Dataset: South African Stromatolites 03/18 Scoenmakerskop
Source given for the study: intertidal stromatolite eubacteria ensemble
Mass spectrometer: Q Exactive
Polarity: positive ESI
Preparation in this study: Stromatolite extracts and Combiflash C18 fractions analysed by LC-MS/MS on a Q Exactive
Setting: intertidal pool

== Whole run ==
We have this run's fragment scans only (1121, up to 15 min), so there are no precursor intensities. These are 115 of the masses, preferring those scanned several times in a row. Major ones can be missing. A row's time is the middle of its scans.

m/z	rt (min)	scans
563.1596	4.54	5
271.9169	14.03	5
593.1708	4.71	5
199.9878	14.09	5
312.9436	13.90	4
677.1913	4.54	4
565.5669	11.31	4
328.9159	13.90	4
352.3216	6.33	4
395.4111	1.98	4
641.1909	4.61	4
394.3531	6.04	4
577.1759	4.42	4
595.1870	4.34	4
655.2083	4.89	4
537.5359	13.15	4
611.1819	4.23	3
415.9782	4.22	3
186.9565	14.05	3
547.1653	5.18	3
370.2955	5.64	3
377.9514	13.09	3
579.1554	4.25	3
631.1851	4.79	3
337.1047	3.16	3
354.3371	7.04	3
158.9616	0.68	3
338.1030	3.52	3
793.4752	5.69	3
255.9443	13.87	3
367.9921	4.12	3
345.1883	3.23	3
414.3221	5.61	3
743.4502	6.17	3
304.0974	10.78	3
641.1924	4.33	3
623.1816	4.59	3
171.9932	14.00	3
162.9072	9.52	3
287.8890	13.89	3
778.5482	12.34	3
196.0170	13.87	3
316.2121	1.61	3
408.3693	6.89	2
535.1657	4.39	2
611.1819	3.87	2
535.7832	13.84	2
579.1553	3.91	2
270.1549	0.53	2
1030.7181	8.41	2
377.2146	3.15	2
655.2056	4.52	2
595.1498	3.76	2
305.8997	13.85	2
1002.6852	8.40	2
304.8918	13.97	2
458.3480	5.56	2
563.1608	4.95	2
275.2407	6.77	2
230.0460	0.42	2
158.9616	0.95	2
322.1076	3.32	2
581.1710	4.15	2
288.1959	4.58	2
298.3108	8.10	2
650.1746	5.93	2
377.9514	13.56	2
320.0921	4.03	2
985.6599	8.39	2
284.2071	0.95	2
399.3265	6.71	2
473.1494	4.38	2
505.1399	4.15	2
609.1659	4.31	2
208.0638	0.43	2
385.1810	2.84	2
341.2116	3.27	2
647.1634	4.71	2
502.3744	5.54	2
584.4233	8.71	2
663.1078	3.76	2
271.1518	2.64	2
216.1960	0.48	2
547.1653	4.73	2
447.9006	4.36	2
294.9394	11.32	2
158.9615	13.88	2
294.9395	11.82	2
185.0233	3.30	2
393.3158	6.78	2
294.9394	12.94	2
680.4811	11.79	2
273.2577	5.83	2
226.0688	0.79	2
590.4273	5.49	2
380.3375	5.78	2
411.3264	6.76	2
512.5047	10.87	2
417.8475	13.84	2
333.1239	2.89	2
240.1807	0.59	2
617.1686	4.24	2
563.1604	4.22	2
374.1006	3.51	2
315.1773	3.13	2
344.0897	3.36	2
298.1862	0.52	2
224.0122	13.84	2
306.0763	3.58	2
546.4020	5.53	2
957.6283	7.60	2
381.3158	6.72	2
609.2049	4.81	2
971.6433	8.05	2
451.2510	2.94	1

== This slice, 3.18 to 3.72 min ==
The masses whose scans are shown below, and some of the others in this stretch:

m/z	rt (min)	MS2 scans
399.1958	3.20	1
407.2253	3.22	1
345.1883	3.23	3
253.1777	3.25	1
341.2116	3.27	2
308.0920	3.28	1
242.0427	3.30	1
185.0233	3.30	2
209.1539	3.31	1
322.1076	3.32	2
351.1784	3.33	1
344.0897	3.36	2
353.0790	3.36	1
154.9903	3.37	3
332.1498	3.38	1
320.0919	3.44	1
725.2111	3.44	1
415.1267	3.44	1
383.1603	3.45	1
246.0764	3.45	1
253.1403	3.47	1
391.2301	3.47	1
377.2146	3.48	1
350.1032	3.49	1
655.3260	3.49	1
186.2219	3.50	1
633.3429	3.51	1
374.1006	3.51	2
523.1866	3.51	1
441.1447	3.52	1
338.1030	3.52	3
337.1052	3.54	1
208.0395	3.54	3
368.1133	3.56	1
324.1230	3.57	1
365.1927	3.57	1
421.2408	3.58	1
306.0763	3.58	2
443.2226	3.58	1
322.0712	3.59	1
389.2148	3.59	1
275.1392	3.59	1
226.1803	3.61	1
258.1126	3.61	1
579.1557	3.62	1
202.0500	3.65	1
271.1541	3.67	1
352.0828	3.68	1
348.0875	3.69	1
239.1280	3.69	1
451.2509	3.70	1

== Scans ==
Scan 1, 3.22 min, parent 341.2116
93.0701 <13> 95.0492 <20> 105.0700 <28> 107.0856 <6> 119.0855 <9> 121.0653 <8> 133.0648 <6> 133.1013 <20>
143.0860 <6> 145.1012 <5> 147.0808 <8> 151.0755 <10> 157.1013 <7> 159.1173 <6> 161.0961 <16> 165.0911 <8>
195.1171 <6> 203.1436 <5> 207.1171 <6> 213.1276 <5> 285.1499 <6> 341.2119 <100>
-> Composition C22H29O3+; not identified further.
Annotated peaks: m/z 93.0701 C7H9+ | m/z 95.0492 C6H7O+ | m/z 105.0700 C8H9+ | m/z 107.0856 C8H11+ | m/z 119.0855 C9H11+ | m/z 121.0653 C8H9O+ | m/z 133.0648 C9H9O+ | m/z 133.1013 C10H13+ | m/z 143.0860 C11H11+ | m/z 145.1012 C11H13+ | m/z 147.0808 C10H11O+ | m/z 151.0755 C9H11O2+ | m/z 157.1013 C12H13+ | m/z 159.1173 C12H15+ | m/z 161.0961 C11H13O+ | m/z 165.0911 C10H13O2+ | m/z 195.1171 C15H15+ | m/z 203.1436 C14H19O+ | m/z 207.1171 C16H15+ | m/z 213.1276 C15H17O+ | m/z 285.1499 C18H21O3+ (C4H8 lost) | m/z 341.2119 C22H29O3+ (precursor)

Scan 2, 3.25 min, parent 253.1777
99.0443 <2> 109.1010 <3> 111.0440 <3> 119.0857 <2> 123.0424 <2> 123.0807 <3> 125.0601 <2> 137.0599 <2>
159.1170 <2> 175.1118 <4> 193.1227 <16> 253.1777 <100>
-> Small ions: 109.1010 C8H13+.

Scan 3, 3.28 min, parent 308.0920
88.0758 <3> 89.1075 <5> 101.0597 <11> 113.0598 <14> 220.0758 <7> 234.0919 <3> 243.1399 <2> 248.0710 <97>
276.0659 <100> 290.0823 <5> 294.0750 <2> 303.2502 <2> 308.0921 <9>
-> Composition C18H14NO4+; not identified further.
Annotated peaks: m/z 220.0758 C15H10NO+ (C3H4O3 lost) | m/z 248.0710 C16H10NO2+ (C2H4O2 lost) | m/z 276.0659 C17H10NO3+ (CH4O lost) | m/z 290.0823 C18H12NO3+ (H2O lost) | m/z 308.0921 C18H14NO4+ (precursor)

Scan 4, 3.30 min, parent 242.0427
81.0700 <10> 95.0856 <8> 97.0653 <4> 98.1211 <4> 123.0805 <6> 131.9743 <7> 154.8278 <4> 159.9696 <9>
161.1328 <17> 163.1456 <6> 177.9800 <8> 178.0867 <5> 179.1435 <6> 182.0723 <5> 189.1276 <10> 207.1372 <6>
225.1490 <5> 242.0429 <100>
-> Ion formula probably C11H9NNaO4+. Another ion of the same compound would help confirm this.

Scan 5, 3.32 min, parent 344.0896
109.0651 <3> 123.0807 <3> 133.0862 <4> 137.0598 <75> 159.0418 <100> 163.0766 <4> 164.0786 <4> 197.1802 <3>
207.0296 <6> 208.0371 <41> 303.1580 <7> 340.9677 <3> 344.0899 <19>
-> Ion formula probably C19H15NNaO4+.
Chance of each structure for C19H15NO4 [M+Na]+: C#CCN1C(=O)C(O)(CC(=O)C=Cc2ccco2)c2ccccc21: 0.44 | none of these: 0.56
Annotated peaks: m/z 137.0598 C8H9O2+ | m/z 159.0418 C8H8NaO2+ | m/z 208.0371 C11H7NNaO2+ | m/z 344.0899 C19H15NNaO4+ (precursor)

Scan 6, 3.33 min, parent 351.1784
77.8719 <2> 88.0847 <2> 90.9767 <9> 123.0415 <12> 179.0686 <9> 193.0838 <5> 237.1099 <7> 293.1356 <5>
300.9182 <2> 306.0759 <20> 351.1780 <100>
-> Likely formula C17H28O6 ([M+Na]+, ion C17H28NaO6+).
Annotated peaks: m/z 123.0415 C5H8NaO2+ | m/z 179.0686 C8H12NaO3+ | m/z 193.0838 C9H14NaO3+ | m/z 237.1099 C11H18NaO4+ | m/z 293.1356 C14H22NaO5+ (C3H6O lost) | m/z 351.1780 C17H28NaO6+ (precursor)

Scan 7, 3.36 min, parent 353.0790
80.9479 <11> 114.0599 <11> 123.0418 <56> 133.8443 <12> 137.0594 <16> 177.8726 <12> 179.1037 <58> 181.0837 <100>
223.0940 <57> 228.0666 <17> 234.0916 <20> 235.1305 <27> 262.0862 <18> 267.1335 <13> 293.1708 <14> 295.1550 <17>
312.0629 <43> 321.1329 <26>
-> Ion formula probably C18H18KO5+. Another ion of the same compound would help confirm this.

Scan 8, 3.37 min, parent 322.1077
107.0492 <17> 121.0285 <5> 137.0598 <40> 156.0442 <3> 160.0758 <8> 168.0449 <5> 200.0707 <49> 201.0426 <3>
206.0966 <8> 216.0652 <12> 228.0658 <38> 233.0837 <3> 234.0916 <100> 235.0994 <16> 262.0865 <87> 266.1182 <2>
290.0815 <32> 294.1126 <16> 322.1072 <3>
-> Composition C19H16NO4+; not identified further.
Annotated peaks: m/z 107.0492 C7H7O+ | m/z 121.0285 C7H5O2+ | m/z 137.0598 C8H9O2+ | m/z 160.0758 C10H10NO+ | m/z 168.0449 C11H6NO+ | m/z 200.0707 C12H10NO2+ | m/z 206.0966 C15H12N+ | m/z 216.0652 C12H10NO3+ | m/z 228.0658 C13H10NO3+ (C6H6O lost) | m/z 234.0916 C16H12NO+ (C3H4O3 lost) | m/z 235.0994 C16H13NO+• | m/z 262.0865 C17H12NO2+ (C2H4O2 lost) | m/z 290.0815 C18H12NO3+ (CH4O lost) | m/z 294.1126 C18H16NO3+ (CO lost) | m/z 322.1072 C19H16NO4+ (precursor)

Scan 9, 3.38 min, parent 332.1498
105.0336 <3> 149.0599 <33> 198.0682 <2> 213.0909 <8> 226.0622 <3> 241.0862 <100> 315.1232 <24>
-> Ion formula probably C18H22NO5+.
Annotated peaks: m/z 149.0599 C9H9O2+ | m/z 213.0909 C14H13O2+ | m/z 241.0862 C15H13O3+ (C3H9NO2 lost) | m/z 315.1232 C18H19O5+ (NH3 lost)

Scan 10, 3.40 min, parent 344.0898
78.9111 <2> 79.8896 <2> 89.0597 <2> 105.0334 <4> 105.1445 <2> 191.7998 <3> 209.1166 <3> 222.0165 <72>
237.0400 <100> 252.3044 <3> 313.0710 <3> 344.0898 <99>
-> Composition C19H15NNaO4+; not identified further. Another ion of the same compound would help confirm this.
Annotated peaks: m/z 237.0400 C12H8NNaO3+• | m/z 344.0898 C19H15NNaO4+ (precursor)

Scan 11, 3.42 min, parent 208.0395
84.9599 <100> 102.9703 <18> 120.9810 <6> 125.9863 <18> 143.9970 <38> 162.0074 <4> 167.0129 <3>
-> Reads as calcium adduct ion (CaC7H10N3O2+).

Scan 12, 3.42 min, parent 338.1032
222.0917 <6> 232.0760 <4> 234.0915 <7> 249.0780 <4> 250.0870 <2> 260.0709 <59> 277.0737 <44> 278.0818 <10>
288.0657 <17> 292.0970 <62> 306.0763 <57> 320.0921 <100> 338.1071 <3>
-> Likely formula C19H15NO5 ([M+H]+, ion C19H16NO5+).
Chance of each structure for C19H15NO5 [M+H]+: COC(=O)C(=Cc1ccc(O)cc1)c1[nH]c2ccccc2c1C(=O)O: 0.10 | none of these: 0.90
Annotated peaks: m/z 222.0917 C15H12NO+ | m/z 234.0915 C16H12NO+ | m/z 260.0709 C17H10NO2+ (C2H6O3 lost) | m/z 277.0737 C17H11NO3+• | m/z 278.0818 C17H12NO3+ (C2H4O2 lost) | m/z 288.0657 C18H10NO3+ | m/z 292.0970 C18H14NO3+ (CH2O2 lost) | m/z 306.0763 C18H12NO4+ (CH4O lost) | m/z 320.0921 C19H14NO4+ (H2O lost)

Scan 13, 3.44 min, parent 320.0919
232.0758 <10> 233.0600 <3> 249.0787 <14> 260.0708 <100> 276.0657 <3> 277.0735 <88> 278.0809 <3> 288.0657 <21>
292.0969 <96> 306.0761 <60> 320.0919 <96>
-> Composition C19H14NO4+; not identified further.
Annotated peaks: m/z 232.0758 C16H10NO+ (C3H4O3 lost) | m/z 249.0787 C16H11NO2+• | m/z 260.0708 C17H10NO2+ (C2H4O2 lost) | m/z 277.0735 C17H11NO3+• | m/z 288.0657 C18H10NO3+ (CH4O lost) | m/z 292.0969 C18H14NO3+ (CO lost) | m/z 306.0761 C18H12NO4+ (CH2 lost) | m/z 320.0919 C19H14NO4+ (precursor)

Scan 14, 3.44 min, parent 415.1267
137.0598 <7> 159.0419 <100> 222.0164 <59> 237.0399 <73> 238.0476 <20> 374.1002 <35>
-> Formula candidates: C22H20N2NaO5+, score 0.24.

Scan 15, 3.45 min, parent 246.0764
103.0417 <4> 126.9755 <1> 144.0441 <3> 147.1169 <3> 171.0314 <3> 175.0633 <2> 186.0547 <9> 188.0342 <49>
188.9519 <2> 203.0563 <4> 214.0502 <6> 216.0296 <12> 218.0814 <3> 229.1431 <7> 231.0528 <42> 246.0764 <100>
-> Likely formula C13H11NO4 ([M+H]+, ion C13H12NO4+).
Chance of each structure for C13H11NO4 [M+H]+: Haplopine, COc1c2ccoc2nc2c(OC)c(O)ccc12: 0.25 | 4,8-dimethoxyfuro[2,3-b]quinolin-5-ol, COc1ccc(O)c2c(OC)c3ccoc3nc12: 0.03 | none of these: 0.72
Annotated peaks: m/z 144.0441 C9H6NO+ | m/z 186.0547 C11H8NO2+ (C2H4O2 lost) | m/z 188.0342 C10H6NO3+ (C3H6O lost) | m/z 214.0502 C12H8NO3+ (CH4O lost) | m/z 216.0296 C11H6NO4+ (C2H6 lost) | m/z 218.0814 C12H12NO3+ (CO lost) | m/z 231.0528 C12H9NO4+• | m/z 246.0764 C13H12NO4+ (precursor)

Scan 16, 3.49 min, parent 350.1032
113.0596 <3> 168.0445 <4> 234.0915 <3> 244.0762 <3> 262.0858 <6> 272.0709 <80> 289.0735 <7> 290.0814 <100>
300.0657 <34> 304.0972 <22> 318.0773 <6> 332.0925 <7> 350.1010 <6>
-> Likely formula C20H15NO5 ([M+H]+, ion C20H16NO5+).
Annotated peaks: m/z 168.0445 C11H6NO+ | m/z 262.0858 C17H12NO2+ (C3H4O3 lost) | m/z 272.0709 C18H10NO2+ (C2H6O3 lost) | m/z 290.0814 C18H12NO3+ (C2H4O2 lost) | m/z 300.0657 C19H10NO3+ | m/z 304.0972 C19H14NO3+ (CH2O2 lost) | m/z 318.0773 C19H12NO4+ (CH4O lost) | m/z 332.0925 C20H14NO4+ (H2O lost) | m/z 350.1010 C20H16NO5+ (precursor)

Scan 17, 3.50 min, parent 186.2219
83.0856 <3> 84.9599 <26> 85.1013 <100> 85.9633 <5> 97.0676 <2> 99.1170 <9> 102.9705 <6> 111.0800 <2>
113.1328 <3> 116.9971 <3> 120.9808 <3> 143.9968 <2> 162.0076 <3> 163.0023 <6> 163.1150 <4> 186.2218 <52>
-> Composition C12H28N+; not identified further.
Annotated peaks: m/z 85.1013 C6H13+ | m/z 99.1170 C7H15+ (C5H13N lost) | m/z 186.2218 C12H28N+ (precursor)

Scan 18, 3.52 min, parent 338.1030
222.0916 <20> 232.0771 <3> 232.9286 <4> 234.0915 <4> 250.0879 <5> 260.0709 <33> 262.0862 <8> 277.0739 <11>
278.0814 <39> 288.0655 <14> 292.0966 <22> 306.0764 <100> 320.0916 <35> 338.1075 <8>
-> Likely formula C19H15NO5 ([M+H]+, ion C19H16NO5+).
Chance of each structure for C19H15NO5 [M+H]+: COC(=O)C(=Cc1ccc(O)cc1)c1[nH]c2ccccc2c1C(=O)O: 0.10 | none of these: 0.90
Annotated peaks: m/z 222.0916 C15H12NO+ | m/z 260.0709 C17H10NO2+ (C2H6O3 lost) | m/z 262.0862 C17H12NO2+ (C2H4O3 lost) | m/z 277.0739 C17H11NO3+• | m/z 278.0814 C17H12NO3+ (C2H4O2 lost) | m/z 288.0655 C18H10NO3+ | m/z 292.0966 C18H14NO3+ (CH2O2 lost) | m/z 306.0764 C18H12NO4+ (CH4O lost) | m/z 320.0916 C19H14NO4+ (H2O lost)

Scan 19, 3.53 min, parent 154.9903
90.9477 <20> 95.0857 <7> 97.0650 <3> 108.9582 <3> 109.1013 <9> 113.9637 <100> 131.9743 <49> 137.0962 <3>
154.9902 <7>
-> Reads as iron adduct ion (FeC4H7N2O+).

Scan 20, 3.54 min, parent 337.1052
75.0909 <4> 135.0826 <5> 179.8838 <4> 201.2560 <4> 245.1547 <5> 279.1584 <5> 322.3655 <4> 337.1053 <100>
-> Ion formula probably C16H13N6O3+. This scan alone may not settle the call.

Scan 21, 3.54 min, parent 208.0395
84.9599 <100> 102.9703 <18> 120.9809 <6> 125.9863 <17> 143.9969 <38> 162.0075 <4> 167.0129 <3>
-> Reads as calcium adduct ion (CaC7H10N3O2+).

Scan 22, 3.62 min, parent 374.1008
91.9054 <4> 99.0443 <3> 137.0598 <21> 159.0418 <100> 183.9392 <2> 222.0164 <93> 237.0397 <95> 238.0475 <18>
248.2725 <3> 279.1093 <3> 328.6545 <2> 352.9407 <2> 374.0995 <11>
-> Ion formula probably C20H17NNaO5+.
Annotated peaks: m/z 137.0598 C8H9O2+ | m/z 159.0418 C8H8NaO2+ | m/z 237.0397 C12H8NNaO3+• | m/z 238.0475 C12H9NNaO3+ | m/z 374.0995 C20H17NNaO5+ (precursor)

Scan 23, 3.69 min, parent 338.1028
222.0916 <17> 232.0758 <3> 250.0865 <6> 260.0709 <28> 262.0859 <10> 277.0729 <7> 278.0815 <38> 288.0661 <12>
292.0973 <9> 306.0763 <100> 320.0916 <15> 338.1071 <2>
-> Likely formula C19H15NO5 ([M+H]+, ion C19H16NO5+).
Chance of each structure for C19H15NO5 [M+H]+: COC(=O)C(=Cc1ccc(O)cc1)c1[nH]c2ccccc2c1C(=O)O: 0.10 | none of these: 0.90
Annotated peaks: m/z 222.0916 C15H12NO+ | m/z 250.0865 C16H12NO2+ (C3H4O3 lost) | m/z 260.0709 C17H10NO2+ (C2H6O3 lost) | m/z 262.0859 C17H12NO2+ (C2H4O3 lost) | m/z 278.0815 C17H12NO3+ (C2H4O2 lost) | m/z 288.0661 C18H10NO3+ | m/z 292.0973 C18H14NO3+ (CH2O2 lost) | m/z 306.0763 C18H12NO4+ (CH4O lost) | m/z 320.0916 C19H14NO4+ (H2O lost)

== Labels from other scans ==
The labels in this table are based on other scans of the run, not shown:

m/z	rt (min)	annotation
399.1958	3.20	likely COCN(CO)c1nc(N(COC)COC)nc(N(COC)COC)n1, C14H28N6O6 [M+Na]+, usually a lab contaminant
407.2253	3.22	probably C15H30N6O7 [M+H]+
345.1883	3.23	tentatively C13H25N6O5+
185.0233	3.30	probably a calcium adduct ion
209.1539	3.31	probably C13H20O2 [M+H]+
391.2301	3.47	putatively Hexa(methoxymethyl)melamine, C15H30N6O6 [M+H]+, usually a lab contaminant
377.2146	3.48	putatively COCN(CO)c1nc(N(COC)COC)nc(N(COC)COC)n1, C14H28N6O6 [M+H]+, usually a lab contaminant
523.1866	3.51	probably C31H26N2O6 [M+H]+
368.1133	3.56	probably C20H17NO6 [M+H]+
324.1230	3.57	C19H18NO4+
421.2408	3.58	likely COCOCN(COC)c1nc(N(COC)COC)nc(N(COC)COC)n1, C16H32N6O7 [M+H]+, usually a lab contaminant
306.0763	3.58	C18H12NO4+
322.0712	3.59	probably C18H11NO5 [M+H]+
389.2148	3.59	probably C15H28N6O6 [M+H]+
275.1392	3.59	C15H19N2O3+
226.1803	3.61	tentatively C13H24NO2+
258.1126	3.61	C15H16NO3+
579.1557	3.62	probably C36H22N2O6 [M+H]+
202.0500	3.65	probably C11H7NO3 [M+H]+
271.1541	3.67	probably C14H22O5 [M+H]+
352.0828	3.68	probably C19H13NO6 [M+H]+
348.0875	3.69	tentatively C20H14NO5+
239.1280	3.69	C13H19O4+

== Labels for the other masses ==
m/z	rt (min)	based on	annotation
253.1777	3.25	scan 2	unassigned
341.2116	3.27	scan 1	C22H29O3+
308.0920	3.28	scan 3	C18H14NO4+
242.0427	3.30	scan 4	tentatively C11H9NNaO4+
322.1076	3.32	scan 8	C19H16NO4+
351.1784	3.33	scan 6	probably C17H28O6 [M+Na]+
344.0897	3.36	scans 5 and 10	tentatively C19H15NNaO4+
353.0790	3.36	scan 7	tentatively C18H18KO5+
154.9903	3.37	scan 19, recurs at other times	probably an iron adduct ion (perhaps background, or a peak's tail)
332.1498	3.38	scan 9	tentatively C18H22NO5+
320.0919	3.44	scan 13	C19H14NO4+
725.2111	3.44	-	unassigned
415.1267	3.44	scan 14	unassigned
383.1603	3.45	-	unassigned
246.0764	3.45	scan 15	probably C13H11NO4 [M+H]+
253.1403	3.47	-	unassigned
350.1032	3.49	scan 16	probably C20H15NO5 [M+H]+
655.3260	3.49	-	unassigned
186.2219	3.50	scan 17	C12H28N+
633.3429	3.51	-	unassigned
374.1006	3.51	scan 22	tentatively C20H17NNaO5+
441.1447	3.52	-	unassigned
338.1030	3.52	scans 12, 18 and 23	probably C19H15NO5 [M+H]+
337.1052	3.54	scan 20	tentatively C16H13N6O3+
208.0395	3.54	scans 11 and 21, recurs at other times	probably a calcium adduct ion (perhaps background, or a peak's tail)
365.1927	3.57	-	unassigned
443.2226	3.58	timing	probably [M+Na]+ of the molecule that gives 421.2408 (likely COCOCN(COC)c1nc(N(COC)COC)nc(N(COC)COC)n1), usually a lab contaminant
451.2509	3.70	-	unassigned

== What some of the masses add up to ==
- At 3.58 min, 2 masses probably come from one molecule, likely COCOCN(COC)c1nc(N(COC)COC)nc(N(COC)COC)n1 (C16H32N6O7), usually a lab contaminant: 421.2408 [M+H]+ and 443.2226 [M+Na]+.